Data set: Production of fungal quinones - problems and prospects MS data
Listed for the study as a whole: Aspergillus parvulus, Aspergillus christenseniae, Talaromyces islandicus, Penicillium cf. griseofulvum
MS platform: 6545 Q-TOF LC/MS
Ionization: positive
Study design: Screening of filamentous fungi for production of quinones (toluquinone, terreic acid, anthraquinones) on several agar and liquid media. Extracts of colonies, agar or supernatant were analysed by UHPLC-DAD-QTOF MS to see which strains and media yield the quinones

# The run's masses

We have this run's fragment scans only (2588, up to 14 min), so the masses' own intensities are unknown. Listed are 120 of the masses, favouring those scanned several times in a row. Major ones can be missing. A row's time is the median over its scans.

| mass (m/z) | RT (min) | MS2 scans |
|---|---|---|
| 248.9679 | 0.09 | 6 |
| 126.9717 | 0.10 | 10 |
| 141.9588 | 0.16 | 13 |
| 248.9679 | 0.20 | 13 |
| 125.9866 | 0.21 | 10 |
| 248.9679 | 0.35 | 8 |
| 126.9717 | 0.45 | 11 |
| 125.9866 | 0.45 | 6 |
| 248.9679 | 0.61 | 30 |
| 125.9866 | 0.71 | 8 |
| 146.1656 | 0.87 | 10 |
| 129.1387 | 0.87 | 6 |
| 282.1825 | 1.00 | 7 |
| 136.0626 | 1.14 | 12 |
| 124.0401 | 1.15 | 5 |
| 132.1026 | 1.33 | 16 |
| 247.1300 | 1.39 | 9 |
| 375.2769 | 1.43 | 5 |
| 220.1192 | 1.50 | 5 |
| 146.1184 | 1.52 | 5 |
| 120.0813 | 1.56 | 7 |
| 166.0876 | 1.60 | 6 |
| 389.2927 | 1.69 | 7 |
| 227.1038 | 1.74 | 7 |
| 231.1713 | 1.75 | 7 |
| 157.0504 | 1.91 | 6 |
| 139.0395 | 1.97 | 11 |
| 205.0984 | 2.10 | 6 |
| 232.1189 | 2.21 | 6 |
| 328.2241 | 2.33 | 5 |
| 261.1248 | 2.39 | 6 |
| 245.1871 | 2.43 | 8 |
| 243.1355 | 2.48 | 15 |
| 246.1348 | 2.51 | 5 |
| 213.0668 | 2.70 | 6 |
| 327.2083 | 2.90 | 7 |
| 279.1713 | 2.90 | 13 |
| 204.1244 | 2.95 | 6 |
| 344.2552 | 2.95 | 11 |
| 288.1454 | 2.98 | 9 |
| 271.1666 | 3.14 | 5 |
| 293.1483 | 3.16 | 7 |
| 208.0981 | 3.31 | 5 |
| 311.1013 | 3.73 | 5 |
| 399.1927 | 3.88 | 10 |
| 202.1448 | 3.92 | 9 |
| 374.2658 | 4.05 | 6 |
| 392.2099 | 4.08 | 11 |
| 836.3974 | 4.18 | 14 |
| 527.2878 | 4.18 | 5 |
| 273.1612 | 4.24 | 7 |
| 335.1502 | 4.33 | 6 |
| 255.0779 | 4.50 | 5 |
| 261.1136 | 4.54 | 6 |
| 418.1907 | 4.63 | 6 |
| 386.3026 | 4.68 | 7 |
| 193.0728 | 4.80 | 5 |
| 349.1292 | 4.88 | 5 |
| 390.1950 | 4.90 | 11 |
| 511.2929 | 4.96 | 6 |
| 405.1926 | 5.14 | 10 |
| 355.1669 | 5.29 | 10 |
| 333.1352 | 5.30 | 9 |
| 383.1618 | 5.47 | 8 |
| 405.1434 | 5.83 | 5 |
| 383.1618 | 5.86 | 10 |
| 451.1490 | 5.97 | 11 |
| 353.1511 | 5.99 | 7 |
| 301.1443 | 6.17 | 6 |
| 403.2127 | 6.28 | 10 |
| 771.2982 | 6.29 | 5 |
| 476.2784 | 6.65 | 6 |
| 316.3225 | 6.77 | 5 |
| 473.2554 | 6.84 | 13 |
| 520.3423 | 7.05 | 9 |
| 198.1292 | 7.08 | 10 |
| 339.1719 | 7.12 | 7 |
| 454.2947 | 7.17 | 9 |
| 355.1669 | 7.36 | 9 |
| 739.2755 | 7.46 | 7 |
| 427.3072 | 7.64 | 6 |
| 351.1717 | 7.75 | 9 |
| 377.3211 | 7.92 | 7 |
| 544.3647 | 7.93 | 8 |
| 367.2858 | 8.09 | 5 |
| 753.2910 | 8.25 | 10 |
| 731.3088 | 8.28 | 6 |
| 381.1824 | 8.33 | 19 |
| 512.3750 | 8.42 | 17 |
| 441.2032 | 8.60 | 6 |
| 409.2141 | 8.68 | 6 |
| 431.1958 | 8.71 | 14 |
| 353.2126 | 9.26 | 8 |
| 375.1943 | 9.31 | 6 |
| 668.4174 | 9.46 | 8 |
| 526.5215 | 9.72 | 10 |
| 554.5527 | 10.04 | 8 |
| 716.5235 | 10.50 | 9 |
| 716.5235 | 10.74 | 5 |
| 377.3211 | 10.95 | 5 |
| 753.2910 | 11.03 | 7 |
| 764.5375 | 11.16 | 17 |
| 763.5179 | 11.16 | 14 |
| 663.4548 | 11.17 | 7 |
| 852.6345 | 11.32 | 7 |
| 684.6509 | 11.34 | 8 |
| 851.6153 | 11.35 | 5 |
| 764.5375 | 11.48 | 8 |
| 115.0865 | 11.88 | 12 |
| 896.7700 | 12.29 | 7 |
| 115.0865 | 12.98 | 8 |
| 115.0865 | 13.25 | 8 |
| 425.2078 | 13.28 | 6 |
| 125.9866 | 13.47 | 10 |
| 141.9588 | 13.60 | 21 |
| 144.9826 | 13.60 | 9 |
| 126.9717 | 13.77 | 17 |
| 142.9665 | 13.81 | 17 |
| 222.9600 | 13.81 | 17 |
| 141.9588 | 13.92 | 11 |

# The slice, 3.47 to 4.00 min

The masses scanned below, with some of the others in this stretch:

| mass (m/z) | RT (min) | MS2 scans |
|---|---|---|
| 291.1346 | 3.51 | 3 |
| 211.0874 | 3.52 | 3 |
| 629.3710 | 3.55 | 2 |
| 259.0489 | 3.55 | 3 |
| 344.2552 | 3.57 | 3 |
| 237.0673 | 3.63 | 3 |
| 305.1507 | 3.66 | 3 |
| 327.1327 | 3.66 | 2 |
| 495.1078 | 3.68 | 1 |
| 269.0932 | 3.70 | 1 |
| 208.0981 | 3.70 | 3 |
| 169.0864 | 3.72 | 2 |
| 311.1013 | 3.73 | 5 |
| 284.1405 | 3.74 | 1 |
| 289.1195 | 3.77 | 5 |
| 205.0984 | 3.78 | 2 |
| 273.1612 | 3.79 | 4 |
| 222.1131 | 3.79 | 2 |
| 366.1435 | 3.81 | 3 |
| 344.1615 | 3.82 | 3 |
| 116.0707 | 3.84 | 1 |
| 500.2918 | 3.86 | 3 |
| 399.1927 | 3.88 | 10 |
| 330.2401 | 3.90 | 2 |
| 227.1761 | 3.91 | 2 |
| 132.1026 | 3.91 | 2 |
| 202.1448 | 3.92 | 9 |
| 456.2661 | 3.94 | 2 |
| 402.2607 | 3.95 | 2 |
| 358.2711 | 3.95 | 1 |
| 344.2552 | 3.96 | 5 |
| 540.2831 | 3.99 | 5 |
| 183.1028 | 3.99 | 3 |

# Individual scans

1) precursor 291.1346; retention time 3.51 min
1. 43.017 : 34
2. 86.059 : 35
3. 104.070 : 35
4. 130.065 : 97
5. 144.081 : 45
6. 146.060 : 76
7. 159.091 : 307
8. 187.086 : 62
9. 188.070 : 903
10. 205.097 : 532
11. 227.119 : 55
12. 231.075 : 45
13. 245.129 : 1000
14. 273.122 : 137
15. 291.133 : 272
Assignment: Likely formula C15H18N2O4 ([M+H]+, ion C15H19N2O4+). Class: Carboxylic acids and derivatives.
Assigned peaks: 291.133: precursor; 273.122: C15H17N2O3+ loss of H2O; 245.129: C14H17N2O2+ loss of CH2O2; 231.075: C12H11N2O3+ loss of C3H8O; 205.097: C11H13N2O2+ loss of C4H6O2; 188.070: C11H10NO2+; 187.086: C11H11N2O+; 159.091: C10H11N2+; 146.060: C9H8NO+; 144.081: C10H10N+; 130.065: C9H8N+
Possible structures for C15H18N2O4 [M+H]+ (probability): 3-hydroxybutyroyl tryptophan, CC(O)CC(=O)NC(Cc1c[nH]c2ccccc12)C(=O)O (in silico) 0.08; 2-(2-hydroxybutanoylamino)-3-(1H-indol-3-yl)propanoic acid, CCC(O)C(=O)NC(Cc1c[nH]c2ccccc12)C(=O)O (in silico) 0.05; CCC(O)CC(=O)NC(Cc1c[nH]c2c1=CC=C=2)C(=O)O (in silico) 0.03; something else 0.84

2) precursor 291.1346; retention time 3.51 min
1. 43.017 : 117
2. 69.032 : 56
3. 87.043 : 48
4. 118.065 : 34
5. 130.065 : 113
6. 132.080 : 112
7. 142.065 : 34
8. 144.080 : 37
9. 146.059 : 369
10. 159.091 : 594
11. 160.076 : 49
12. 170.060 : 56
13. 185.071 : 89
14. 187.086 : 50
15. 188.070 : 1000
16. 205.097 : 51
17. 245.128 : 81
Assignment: Likely formula C15H18N2O4 ([M+H]+, ion C15H19N2O4+). Class: Carboxylic acids and derivatives.
Assigned peaks: 245.128: C14H17N2O2+ loss of CH2O2; 205.097: C11H13N2O2+ loss of C4H6O2; 188.070: C11H10NO2+; 187.086: C11H11N2O+; 185.071: C11H9N2O+; 170.060: C11H8NO+; 160.076: C10H10NO+; 159.091: C10H11N2+; 146.059: C9H8NO+; 132.080: C9H10N+; 130.065: C9H8N+; 87.043: C4H7O2+; 43.017: C2H3O+
Possible structures for C15H18N2O4 [M+H]+ (probability): 3-hydroxybutyroyl tryptophan, CC(O)CC(=O)NC(Cc1c[nH]c2ccccc12)C(=O)O (in silico) 0.17; something else 0.83

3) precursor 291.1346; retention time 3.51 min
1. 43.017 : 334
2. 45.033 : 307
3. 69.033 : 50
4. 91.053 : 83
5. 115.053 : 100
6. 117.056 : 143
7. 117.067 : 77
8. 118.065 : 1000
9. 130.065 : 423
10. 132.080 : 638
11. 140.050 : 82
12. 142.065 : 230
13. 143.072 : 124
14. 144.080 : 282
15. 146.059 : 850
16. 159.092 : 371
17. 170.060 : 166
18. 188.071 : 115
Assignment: Likely formula C15H18N2O4 ([M+H]+, ion C15H19N2O4+). Class: Carboxylic acids and derivatives.
Assigned peaks: 188.071: C11H10NO2+; 170.060: C11H8NO+; 159.092: C10H11N2+; 146.059: C9H8NO+; 144.080: C10H10N+; 143.072: C10H9N+•; 142.065: C10H8N+; 140.050: C10H6N+; 132.080: C9H10N+; 130.065: C9H8N+; 118.065: C8H8N+; 115.053: C9H7+; 91.053: C7H7+; 69.033: C4H5O+; 45.033: C2H5O+; 43.017: C2H3O+
Possible structures for C15H18N2O4 [M+H]+ (probability): 3-hydroxybutyroyl tryptophan, CC(O)CC(=O)NC(Cc1c[nH]c2ccccc12)C(=O)O (in silico) 0.07; CC(C)OC(=O)NC(Cc1c[nH]c2ccccc12)C(=O)O 0.04; something else 0.89

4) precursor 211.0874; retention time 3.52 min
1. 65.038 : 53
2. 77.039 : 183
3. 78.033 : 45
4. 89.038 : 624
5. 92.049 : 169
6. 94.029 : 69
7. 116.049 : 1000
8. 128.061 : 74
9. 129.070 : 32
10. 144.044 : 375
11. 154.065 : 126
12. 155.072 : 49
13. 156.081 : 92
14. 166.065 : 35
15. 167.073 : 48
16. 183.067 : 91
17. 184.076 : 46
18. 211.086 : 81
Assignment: Likely formula C13H10N2O ([M+H]+, ion C13H11N2O+). Class: Quinolines and derivatives.
Assigned peaks: 211.086: precursor; 156.081: C11H10N+ loss of C2HNO; 154.065: C11H8N+ loss of C2H3NO; 144.044: C9H6NO+ loss of C4H5N; 116.049: C8H6N+ loss of C5H5NO; 94.029: C5H4NO+; 92.049: C6H6N+; 89.038: C7H5+; 78.033: C5H4N+; 77.039: C6H5+; 65.038: C5H5+
Possible structures for C13H10N2O [M+H]+ (probability): Penicinoline E, O=c1cc(-c2ccc[nH]2)[nH]c2ccccc12 0.41; O=c1c(-c2ccc[nH]2)c[nH]c2ccccc12 (in silico) 0.04; something else 0.55

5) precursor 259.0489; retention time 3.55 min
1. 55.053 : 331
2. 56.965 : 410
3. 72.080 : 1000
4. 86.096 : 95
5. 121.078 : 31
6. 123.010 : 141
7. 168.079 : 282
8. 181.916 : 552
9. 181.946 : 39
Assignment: Composition C14H8N2NaO2+; not identified further. This ion alone may not settle the call. Some main peaks are unassigned, so the spectrum may be mixed.

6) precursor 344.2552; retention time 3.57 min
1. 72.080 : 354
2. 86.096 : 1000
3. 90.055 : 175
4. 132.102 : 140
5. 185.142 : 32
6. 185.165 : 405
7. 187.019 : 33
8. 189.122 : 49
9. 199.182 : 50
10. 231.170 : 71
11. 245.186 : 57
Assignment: Likely formula C17H33N3O4 ([M+H]+, ion C17H34N3O4+). Class: Polypeptides.
Assigned peaks: 245.186: C12H25N2O3+ loss of C5H9NO; 231.170: C11H23N2O3+; 189.122: C8H17N2O3+; 185.165: C10H21N2O+; 132.102: C6H14NO2+; 90.055: C3H8NO2+; 86.096: C5H12N+; 72.080: C4H10N+
Possible structures for C17H33N3O4 [M+H]+ (probability): Val-Ile-Ile, CCC(C)C(NC(=O)C(NC(=O)C(N)C(C)C)C(C)CC)C(=O)O 0.06; Val-Ile-Leu, CCC(C)C(NC(=O)C(N)C(C)C)C(=O)NC(CC(C)C)C(=O)O 0.04; Val-Leu-Ile, CCC(C)C(NC(=O)C(CC(C)C)NC(=O)C(N)C(C)C)C(=O)O 0.03; something else 0.87

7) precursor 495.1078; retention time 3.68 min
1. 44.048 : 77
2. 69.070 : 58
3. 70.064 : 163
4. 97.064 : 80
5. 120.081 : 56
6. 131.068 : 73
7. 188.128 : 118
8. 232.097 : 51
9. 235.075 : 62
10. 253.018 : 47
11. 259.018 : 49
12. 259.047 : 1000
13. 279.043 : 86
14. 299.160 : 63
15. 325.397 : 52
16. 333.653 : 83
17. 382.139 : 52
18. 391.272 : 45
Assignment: Likely formula C14H8N2O2 ([2M+Na]+, ion C28H16N4NaO4+). This ion alone may not settle the call.
Assigned peaks: 259.047: C14H8N2NaO2+; 235.075: C16H11O2+

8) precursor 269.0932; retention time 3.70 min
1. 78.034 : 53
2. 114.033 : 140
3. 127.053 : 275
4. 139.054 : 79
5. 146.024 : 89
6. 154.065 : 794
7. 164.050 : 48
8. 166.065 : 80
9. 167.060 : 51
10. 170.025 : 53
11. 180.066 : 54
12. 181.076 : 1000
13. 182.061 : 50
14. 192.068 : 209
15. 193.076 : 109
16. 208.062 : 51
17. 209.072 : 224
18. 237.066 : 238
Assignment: Likely formula C15H12N2O3 ([M+H]+, ion C15H13N2O3+). Class: Isoquinolines and derivatives.
Assigned peaks: 237.066: C14H9N2O2+ loss of CH4O; 193.076: C13H9N2+ loss of C2H4O3; 192.068: C13H8N2+•; 181.076: C12H9N2+ loss of C3H4O3; 167.060: C11H7N2+; 166.065: C12H8N+; 154.065: C11H8N+; 139.054: C11H7+; 127.053: C10H7+; 78.034: C5H4N+
Possible structures for C15H12N2O3 [M+H]+ (probability): COC(=O)c1[nH]c(=O)c2ccccc2c1-c1ccc[nH]1 0.32; methyl 4-oxo-2-(1H-pyrrol-2-yl)-1H-quinoline-3-carboxylate, COC(=O)c1c(-c2ccc[nH]2)[nH]c2ccccc2c1=O 0.07; something else 0.61

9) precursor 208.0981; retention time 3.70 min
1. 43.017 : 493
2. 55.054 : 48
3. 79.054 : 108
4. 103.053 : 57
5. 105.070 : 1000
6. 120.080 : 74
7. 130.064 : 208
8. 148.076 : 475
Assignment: Likely formula C11H13NO3 ([M+H]+, ion C11H14NO3+).
Assigned peaks: 148.076: C9H10NO+ loss of C2H4O2; 130.064: C9H8N+ loss of C2H6O3; 120.080: C8H10N+ loss of C3H4O3; 105.070: C8H9+; 103.053: C8H7+; 79.054: C6H7+; 55.054: C4H7+; 43.017: C2H3O+
Possible structures for C11H13NO3 [M+H]+ (probability): methyl 2-oxo-2-(2-phenylethylamino)acetate, COC(=O)C(=O)NCCc1ccccc1 0.22; 3-oxo-3-(2-phenylethylamino)propanoic acid, O=C(O)CC(=O)NCCc1ccccc1 (in silico) 0.14; something else 0.64

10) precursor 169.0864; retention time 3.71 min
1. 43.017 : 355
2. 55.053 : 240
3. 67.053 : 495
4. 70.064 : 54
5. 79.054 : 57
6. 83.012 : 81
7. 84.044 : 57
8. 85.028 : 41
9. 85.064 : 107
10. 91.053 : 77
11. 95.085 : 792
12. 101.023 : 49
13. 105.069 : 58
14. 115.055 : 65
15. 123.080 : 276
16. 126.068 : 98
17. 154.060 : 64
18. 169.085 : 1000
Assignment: Likely formula C9H12O3 ([M+H]+, ion C9H13O3+). Class: Pyrans.
Assigned peaks: 169.085: precursor; 123.080: C8H11O+ loss of CH2O2; 115.055: C9H7+ loss of 3 H2O; 105.069: C8H9+ loss of CH2O2 + H2O; 101.023: C4H5O3+ loss of C5H8; 95.085: C7H11+ loss of C2H2O3; 85.064: C5H9O+ loss of C4H4O2; 85.028: C4H5O2+ loss of C5H8O; 83.012: C4H3O2+ loss of C5H10O; 79.054: C6H7+ loss of C3H6O3; 67.053: C5H7+; 55.053: C4H7+; 43.017: C2H3O+
Possible structures for C9H12O3 [M+H]+ (probability): CCc1oc(=O)c(C)c(O)c1C 0.18; Germicidin D, Cc1c(O)cc(C(C)C)oc1=O 0.04; something else 0.78

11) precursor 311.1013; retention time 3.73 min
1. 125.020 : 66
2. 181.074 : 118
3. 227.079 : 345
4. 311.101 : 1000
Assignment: Likely formula C15H16N2O4 ([M+Na]+, ion C15H16N2NaO4+). Class: Carboxylic acids and derivatives.
Assigned peaks: 311.101: precursor; 227.079: C11H12N2NaO2+ loss of C4H4O2; 181.074: C10H10N2Na+; 125.020: C4H6NaO3+
Possible structures for C15H16N2O4 [M+Na]+ (probability): 3-(1H-indol-3-yl)-2-(3-oxobutanoylamino)propanoic acid, CC(=O)CC(=O)NC(Cc1c[nH]c2ccccc12)C(=O)O 0.50; 3-(1H-indol-3-yl)-2-(4-oxobutanoylamino)propanoic acid, O=CCCC(=O)NC(Cc1c[nH]c2ccccc12)C(=O)O 0.19; something else 0.31

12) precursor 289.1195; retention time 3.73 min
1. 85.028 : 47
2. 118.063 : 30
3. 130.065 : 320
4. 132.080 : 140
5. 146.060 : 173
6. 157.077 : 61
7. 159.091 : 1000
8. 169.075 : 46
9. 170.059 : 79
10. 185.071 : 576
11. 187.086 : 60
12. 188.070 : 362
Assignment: Elutes with scan 11, and together they fit one molecule, C15H16N2O4, as [M+Na]+ there and [M+H]+ here. [M+H]+ of C15H16N2O4, probably 3-(1H-indol-3-yl)-2-(3-oxobutanoylamino)propanoic acid, CC(=O)CC(=O)NC(Cc1c[nH]c2ccccc12)C(=O)O. Class: Carboxylic acids and derivatives.
Assigned peaks: 188.070: C11H10NO2+ from *C(Cc1c[nH]c2ccccc12)C(=O)O; 187.086: C11H11N2O+; 185.071: C11H9N2O+; 170.059: C11H8NO+; 169.075: C11H9N2+; 159.091: C10H11N2+ tryptophan immonium; 146.060: C9H8NO+; 132.080: C9H10N+ from *Cc1c[nH]c2ccccc12; 130.065: C9H8N+ indolylmethyl (quinolinium); 85.028: C4H5O2+ from *C(=O)CC(C)=O
Possible structures for C15H16N2O4 [M+H]+ (probability): 3-(1H-indol-3-yl)-2-(3-oxobutanoylamino)propanoic acid, CC(=O)CC(=O)NC(Cc1c[nH]c2ccccc12)C(=O)O 0.75; something else 0.25

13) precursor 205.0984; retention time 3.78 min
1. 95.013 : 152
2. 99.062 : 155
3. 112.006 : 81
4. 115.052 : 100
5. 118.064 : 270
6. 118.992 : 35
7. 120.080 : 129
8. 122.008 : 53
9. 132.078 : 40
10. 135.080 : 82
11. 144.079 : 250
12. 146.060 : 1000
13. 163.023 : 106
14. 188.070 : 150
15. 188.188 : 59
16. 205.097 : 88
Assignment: Composition C11H13N2O2+; not identified further.
Assigned peaks: 205.097: precursor; 188.070: C11H10NO2+ loss of NH3; 146.060: C9H8NO+ loss of C2H5NO; 135.080: C9H11O+ loss of C2H2N2O; 120.080: C8H10N+ loss of C3H3NO2; 118.064: C8H8N+ loss of C3H5NO2; 95.013: C5H3O2+

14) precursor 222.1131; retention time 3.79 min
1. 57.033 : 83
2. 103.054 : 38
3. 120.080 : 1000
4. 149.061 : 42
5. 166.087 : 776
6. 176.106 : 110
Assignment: [M+H]+ of C12H15NO3; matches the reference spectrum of CCC(=O)NC(Cc1ccccc1)C(=O)O. No standard was run, so an isomer is possible.
Assigned peaks: 176.106: C11H14NO+ loss of CH2O2; 120.080: C8H10N+ phenylalanine immonium; 57.033: C3H5O+

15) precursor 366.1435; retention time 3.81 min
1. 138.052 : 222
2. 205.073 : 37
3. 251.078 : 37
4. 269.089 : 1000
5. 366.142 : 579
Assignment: Likely formula C18H21N3O4 ([M+Na]+, ion C18H21N3NaO4+). Class: Carboxylic acids and derivatives. This ion alone may not settle the call.
Assigned peaks: 366.142: precursor; 269.089: C13H14N2NaO3+ loss of C5H7NO; 138.052: C5H9NNaO2+

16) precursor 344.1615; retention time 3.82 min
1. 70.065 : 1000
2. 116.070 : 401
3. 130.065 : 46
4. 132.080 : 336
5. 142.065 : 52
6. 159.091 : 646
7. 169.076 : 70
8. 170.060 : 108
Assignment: Elutes with scan 15, and together they fit one molecule, C18H21N3O4, as [M+Na]+ there and [M+H]+ here. So this ion is probably C18H22N3O4+.
Assigned peaks: 170.060: C11H8NO+; 169.076: C11H9N2+; 159.091: C10H11N2+; 142.065: C10H8N+; 132.080: C9H10N+; 130.065: C9H8N+; 116.070: C5H10NO2+; 70.065: C4H8N+
Possible structures for C18H21N3O4 [M+H]+ (probability): CC(=O)NC(Cc1c[nH]c2ccccc12)C(=O)N1CCCC1C(=O)O (in silico) 0.22; something else 0.78

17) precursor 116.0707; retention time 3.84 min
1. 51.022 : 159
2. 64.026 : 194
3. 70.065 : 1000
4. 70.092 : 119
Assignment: Likely formula C5H9NO2 ([M+H]+, ion C5H10NO2+). Class: Carboxylic acids and derivatives.
Assigned peaks: 70.065: C4H8N+ loss of CH2O2; 51.022: C4H3+
Possible structures for C5H9NO2 [M+H]+ (probability): Proline, O=C(O)C1CCCN1 0.38; Allylglycine, C=CCC(N)C(=O)O 0.03; something else 0.59

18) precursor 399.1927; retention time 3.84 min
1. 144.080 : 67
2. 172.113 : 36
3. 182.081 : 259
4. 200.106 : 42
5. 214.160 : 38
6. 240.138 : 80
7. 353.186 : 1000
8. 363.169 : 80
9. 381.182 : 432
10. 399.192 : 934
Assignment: Likely formula C22H26N2O5 ([M+H]+, ion C22H27N2O5+).
Assigned peaks: 399.192: precursor; 381.182: C22H25N2O4+ loss of H2O; 363.169: C22H23N2O3+ loss of 2 H2O; 353.186: C21H25N2O3+ loss of CH2O2; 240.138: C16H18NO+; 200.106: C13H14NO+; 182.081: C9H12NO3+; 144.080: C10H10N+

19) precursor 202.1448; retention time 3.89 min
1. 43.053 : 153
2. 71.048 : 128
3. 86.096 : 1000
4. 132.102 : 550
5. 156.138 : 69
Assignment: Likely formula C10H19NO3 ([M+H]+, ion C10H20NO3+). Class: Carboxylic acids and derivatives.
Assigned peaks: 156.138: C9H18NO+ loss of CH2O2; 132.102: C6H14NO2+ loss of C4H6O; 86.096: C5H12N+; 71.048: C4H7O+; 43.053: C3H7+

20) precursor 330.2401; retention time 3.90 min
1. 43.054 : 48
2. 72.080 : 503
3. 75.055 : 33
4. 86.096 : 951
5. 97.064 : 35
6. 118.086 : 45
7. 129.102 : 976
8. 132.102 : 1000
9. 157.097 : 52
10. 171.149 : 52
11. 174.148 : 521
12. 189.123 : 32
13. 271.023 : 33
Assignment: Likely formula C16H31N3O4 ([M+H]+, ion C16H32N3O4+).
Assigned peaks: 174.148: C9H20NO2+; 171.149: C9H19N2O+; 157.097: C7H13N2O2+; 132.102: C6H14NO2+; 129.102: C6H13N2O+; 118.086: C5H12NO2+; 86.096: C5H12N+; 72.080: C4H10N+; 43.054: C3H7+

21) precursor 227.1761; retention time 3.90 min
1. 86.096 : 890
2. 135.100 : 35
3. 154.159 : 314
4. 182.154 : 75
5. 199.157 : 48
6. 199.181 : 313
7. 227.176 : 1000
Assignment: Likely formula C12H22N2O2 ([M+H]+, ion C12H23N2O2+). Class: Carboxylic acids and derivatives.
Assigned peaks: 227.176: precursor; 199.181: C11H23N2O+ loss of CO; 182.154: C11H20NO+ loss of CH3NO; 154.159: C10H20N+ loss of C2H3NO2; 86.096: C5H12N+
Possible structures for C12H22N2O2 [M+H]+ (probability): Cyclo(L-leucyl-leucyl), CC(C)CC1NC(=O)C(CC(C)C)NC1=O 0.51; Cyclo-(Leu-Ile), CCC(C)C1N=C(O)C(CC(C)C)N=C1O 0.04; something else 0.45

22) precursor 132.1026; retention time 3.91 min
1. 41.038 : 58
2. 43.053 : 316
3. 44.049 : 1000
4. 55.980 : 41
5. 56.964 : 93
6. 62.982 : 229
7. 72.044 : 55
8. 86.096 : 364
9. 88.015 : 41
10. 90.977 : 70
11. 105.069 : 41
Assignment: [M+H]+ of C6H13NO2; a weak lead is Leucine, CC(C)CC(N)C(=O)O or something close to it. Class: Carboxylic acids and derivatives. A better scan would help confirm this.
Assigned peaks: 86.096: C5H12N+ loss of CH2O2; 72.044: C3H6NO+ loss of C3H8O; 44.049: C2H6N+ loss of C4H8O2; 43.053: C3H7+ loss of C3H7NO2; 41.038: C3H5+ loss of C3H9NO2

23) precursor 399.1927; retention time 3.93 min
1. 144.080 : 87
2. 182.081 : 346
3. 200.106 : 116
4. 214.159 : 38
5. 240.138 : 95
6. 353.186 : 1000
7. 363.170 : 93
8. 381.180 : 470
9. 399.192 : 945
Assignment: Likely formula C22H26N2O5 ([M+H]+, ion C22H27N2O5+).
Assigned peaks: 399.192: precursor; 381.180: C22H25N2O4+ loss of H2O; 363.170: C22H23N2O3+ loss of 2 H2O; 353.186: C21H25N2O3+ loss of CH2O2; 240.138: C16H18NO+; 200.106: C13H14NO+; 182.081: C9H12NO3+; 144.080: C10H10N+

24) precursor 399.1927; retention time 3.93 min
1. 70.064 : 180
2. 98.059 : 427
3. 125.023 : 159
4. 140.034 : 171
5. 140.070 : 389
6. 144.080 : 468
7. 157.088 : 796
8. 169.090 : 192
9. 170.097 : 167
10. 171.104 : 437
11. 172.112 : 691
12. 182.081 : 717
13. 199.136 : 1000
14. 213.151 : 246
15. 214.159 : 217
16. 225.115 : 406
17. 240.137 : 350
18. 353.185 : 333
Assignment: Likely formula C22H26N2O5 ([M+H]+, ion C22H27N2O5+).
Assigned peaks: 353.185: C21H25N2O3+ loss of CH2O2; 240.137: C16H18NO+; 225.115: C15H15NO+•; 214.159: C15H20N+; 213.151: C15H19N+•; 199.136: C14H17N+•; 182.081: C9H12NO3+; 172.112: C12H14N+; 171.104: C12H13N+•; 170.097: C12H12N+; 157.088: C11H11N+•; 144.080: C10H10N+; 140.070: C7H10NO2+; 140.034: C6H6NO3+; 125.023: C6H5O3+; 98.059: C5H8NO+; 70.064: C4H8N+

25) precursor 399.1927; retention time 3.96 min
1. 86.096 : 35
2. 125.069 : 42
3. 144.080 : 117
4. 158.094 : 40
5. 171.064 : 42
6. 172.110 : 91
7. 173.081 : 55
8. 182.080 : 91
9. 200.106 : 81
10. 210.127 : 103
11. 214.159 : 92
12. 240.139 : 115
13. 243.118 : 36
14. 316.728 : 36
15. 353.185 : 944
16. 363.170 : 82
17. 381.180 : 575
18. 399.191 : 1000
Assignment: Likely formula C22H26N2O5 ([M+H]+, ion C22H27N2O5+).
Assigned peaks: 399.191: precursor; 381.180: C22H25N2O4+ loss of H2O; 363.170: C22H23N2O3+ loss of 2 H2O; 353.185: C21H25N2O3+ loss of CH2O2; 214.159: C15H20N+; 210.127: C15H16N+; 200.106: C13H14NO+; 182.080: C9H12NO3+; 173.081: C8H13O4+; 171.064: C8H11O4+; 144.080: C10H10N+

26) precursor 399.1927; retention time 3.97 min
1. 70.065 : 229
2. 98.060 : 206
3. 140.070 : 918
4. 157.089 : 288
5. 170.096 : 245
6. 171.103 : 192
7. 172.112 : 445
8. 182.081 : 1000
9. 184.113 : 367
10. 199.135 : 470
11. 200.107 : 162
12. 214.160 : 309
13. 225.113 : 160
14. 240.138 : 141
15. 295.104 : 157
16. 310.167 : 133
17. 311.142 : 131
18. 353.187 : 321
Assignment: Likely formula C22H26N2O5 ([M+H]+, ion C22H27N2O5+).
Assigned peaks: 353.187: C21H25N2O3+ loss of CH2O2; 310.167: C19H22N2O2+•; 240.138: C16H18NO+; 225.113: C15H15NO+•; 214.160: C15H20N+; 200.107: C13H14NO+; 199.135: C14H17N+•; 182.081: C9H12NO3+; 172.112: C12H14N+; 171.103: C12H13N+•; 170.096: C12H12N+; 157.089: C11H11N+•; 140.070: C7H10NO2+; 98.060: C5H8NO+; 70.065: C4H8N+

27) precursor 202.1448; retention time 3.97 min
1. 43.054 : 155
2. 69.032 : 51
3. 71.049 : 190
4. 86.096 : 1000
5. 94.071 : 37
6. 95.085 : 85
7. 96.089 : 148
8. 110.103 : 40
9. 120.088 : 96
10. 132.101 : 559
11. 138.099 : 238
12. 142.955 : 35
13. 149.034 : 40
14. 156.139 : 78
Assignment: Likely formula C10H19NO3 ([M+H]+, ion C10H20NO3+). Class: Carboxylic acids and derivatives.
Assigned peaks: 156.139: C9H18NO+ loss of CH2O2; 132.101: C6H14NO2+ loss of C4H6O; 95.085: C7H11+; 86.096: C5H12N+; 71.049: C4H7O+; 43.054: C3H7+

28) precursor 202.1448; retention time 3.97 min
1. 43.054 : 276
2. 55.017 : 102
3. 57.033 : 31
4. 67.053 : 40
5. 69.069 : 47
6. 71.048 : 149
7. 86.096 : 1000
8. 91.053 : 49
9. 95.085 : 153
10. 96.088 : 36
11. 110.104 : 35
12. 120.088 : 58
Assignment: Likely formula C10H19NO3 ([M+H]+, ion C10H20NO3+). Class: Carboxylic acids and derivatives.
Assigned peaks: 95.085: C7H11+; 91.053: C7H7+; 86.096: C5H12N+; 71.048: C4H7O+; 69.069: C5H9+; 55.017: C3H3O+; 43.054: C3H7+
Possible structures for C10H19NO3 [M+H]+ (probability): C4:0 N-Acyl Leucine, CCCC(=O)NC(CC(C)C)C(=O)O 0.38; 2-(butanoylamino)hexanoic acid, CCCCC(NC(=O)CCC)C(=O)O 0.09; something else 0.53

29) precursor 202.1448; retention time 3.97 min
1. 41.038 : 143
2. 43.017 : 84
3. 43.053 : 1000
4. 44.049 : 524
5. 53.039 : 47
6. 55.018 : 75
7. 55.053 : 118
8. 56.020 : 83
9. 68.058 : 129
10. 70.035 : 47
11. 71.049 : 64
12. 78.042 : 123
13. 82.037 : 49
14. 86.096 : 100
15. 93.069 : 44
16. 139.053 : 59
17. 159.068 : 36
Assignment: Likely formula C10H19NO3 ([M+H]+, ion C10H20NO3+). Class: Carboxylic acids and derivatives.
Assigned peaks: 93.069: C7H9+; 86.096: C5H12N+; 71.049: C4H7O+; 55.053: C4H7+; 55.018: C3H3O+; 53.039: C4H5+; 44.049: C2H6N+; 43.053: C3H7+; 43.017: C2H3O+; 41.038: C3H5+
Possible structures for C10H19NO3 [M+H]+ (probability): 4-methyl-2-(2-methylpropanoylamino)pentanoic acid, CC(C)CC(NC(=O)C(C)C)C(=O)O (in silico) 0.14; something else 0.86

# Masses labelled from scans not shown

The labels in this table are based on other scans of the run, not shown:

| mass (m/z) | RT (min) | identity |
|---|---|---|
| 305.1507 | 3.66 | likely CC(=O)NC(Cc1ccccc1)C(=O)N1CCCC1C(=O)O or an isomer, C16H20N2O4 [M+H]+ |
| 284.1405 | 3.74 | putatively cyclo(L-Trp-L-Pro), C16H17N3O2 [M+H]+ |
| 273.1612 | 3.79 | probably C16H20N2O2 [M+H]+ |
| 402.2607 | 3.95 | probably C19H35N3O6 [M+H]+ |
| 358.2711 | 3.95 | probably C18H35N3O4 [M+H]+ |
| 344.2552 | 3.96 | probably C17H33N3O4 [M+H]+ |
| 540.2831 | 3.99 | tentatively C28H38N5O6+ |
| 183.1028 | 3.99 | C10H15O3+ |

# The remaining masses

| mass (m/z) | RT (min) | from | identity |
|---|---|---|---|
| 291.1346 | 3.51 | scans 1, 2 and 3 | probably C15H18N2O4 [M+H]+ |
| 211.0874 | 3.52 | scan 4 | probably C13H10N2O [M+H]+ |
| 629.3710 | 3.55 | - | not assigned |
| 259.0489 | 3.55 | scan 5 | probably C14H8N2NaO2+ (the spectrum may be mixed) |
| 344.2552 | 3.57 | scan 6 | probably C17H33N3O4 [M+H]+ |
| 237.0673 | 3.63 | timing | probably [M+H]+ of the molecule that gives 495.1078 (C14H8N2O2) |
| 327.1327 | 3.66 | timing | probably [M+Na]+ of the molecule that gives 305.1507 (likely CC(=O)NC(Cc1ccccc1)C(=O)N1CCCC1C(=O)O or an isomer) |
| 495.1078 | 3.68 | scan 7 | probably C14H8N2O2 [2M+Na]+ |
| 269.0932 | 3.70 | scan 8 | probably C15H12N2O3 [M+H]+ |
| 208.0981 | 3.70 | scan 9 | probably C11H13NO3 [M+H]+ |
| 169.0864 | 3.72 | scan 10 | probably C9H12O3 [M+H]+ |
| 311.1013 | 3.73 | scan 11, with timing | probably [M+Na]+ of the molecule that gives 289.1195 (C15H16N2O4) |
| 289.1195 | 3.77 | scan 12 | likely 3-(1H-indol-3-yl)-2-(3-oxobutanoylamino)propanoic acid, C15H16N2O4 [M+H]+ |
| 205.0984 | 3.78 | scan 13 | C11H13N2O2+ |
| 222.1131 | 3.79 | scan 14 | putatively CCC(=O)NC(Cc1ccccc1)C(=O)O, C12H15NO3 [M+H]+ |
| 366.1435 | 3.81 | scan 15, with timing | probably [M+Na]+ of the molecule that gives 344.1615 (C18H21N3O4) |
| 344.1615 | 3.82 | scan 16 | probably C18H21N3O4 [M+H]+ |
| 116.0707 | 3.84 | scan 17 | probably C5H9NO2 [M+H]+ |
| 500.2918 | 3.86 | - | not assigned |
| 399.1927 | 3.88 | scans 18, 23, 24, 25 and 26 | probably C22H26N2O5 [M+H]+ |
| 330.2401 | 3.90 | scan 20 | probably C16H31N3O4 [M+H]+ |
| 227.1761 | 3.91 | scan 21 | probably C12H22N2O2 [M+H]+ |
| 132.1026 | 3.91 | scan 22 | tentatively Leucine or an isomer, C6H13NO2 [M+H]+ |
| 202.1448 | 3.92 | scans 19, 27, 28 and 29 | probably C10H19NO3 [M+H]+ |
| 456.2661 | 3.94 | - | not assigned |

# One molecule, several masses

- At 3.66 min, 2 masses probably come from one molecule, likely CC(=O)NC(Cc1ccccc1)C(=O)N1CCCC1C(=O)O or an isomer (C16H20N2O4): 305.1507 [M+H]+ and 327.1327 [M+Na]+.
- At 3.68 min, 2 masses probably come from one molecule, C14H8N2O2: 495.1078 [2M+Na]+ and 237.0673 [M+H]+.
- At 3.77 min, 2 masses probably come from one molecule, likely 3-(1H-indol-3-yl)-2-(3-oxobutanoylamino)propanoic acid (C15H16N2O4): 289.1195 [M+H]+ and 311.1013 [M+Na]+.
- At 3.82 min, 2 masses probably come from one molecule, C18H21N3O4: 344.1615 [M+H]+ and 366.1435 [M+Na]+.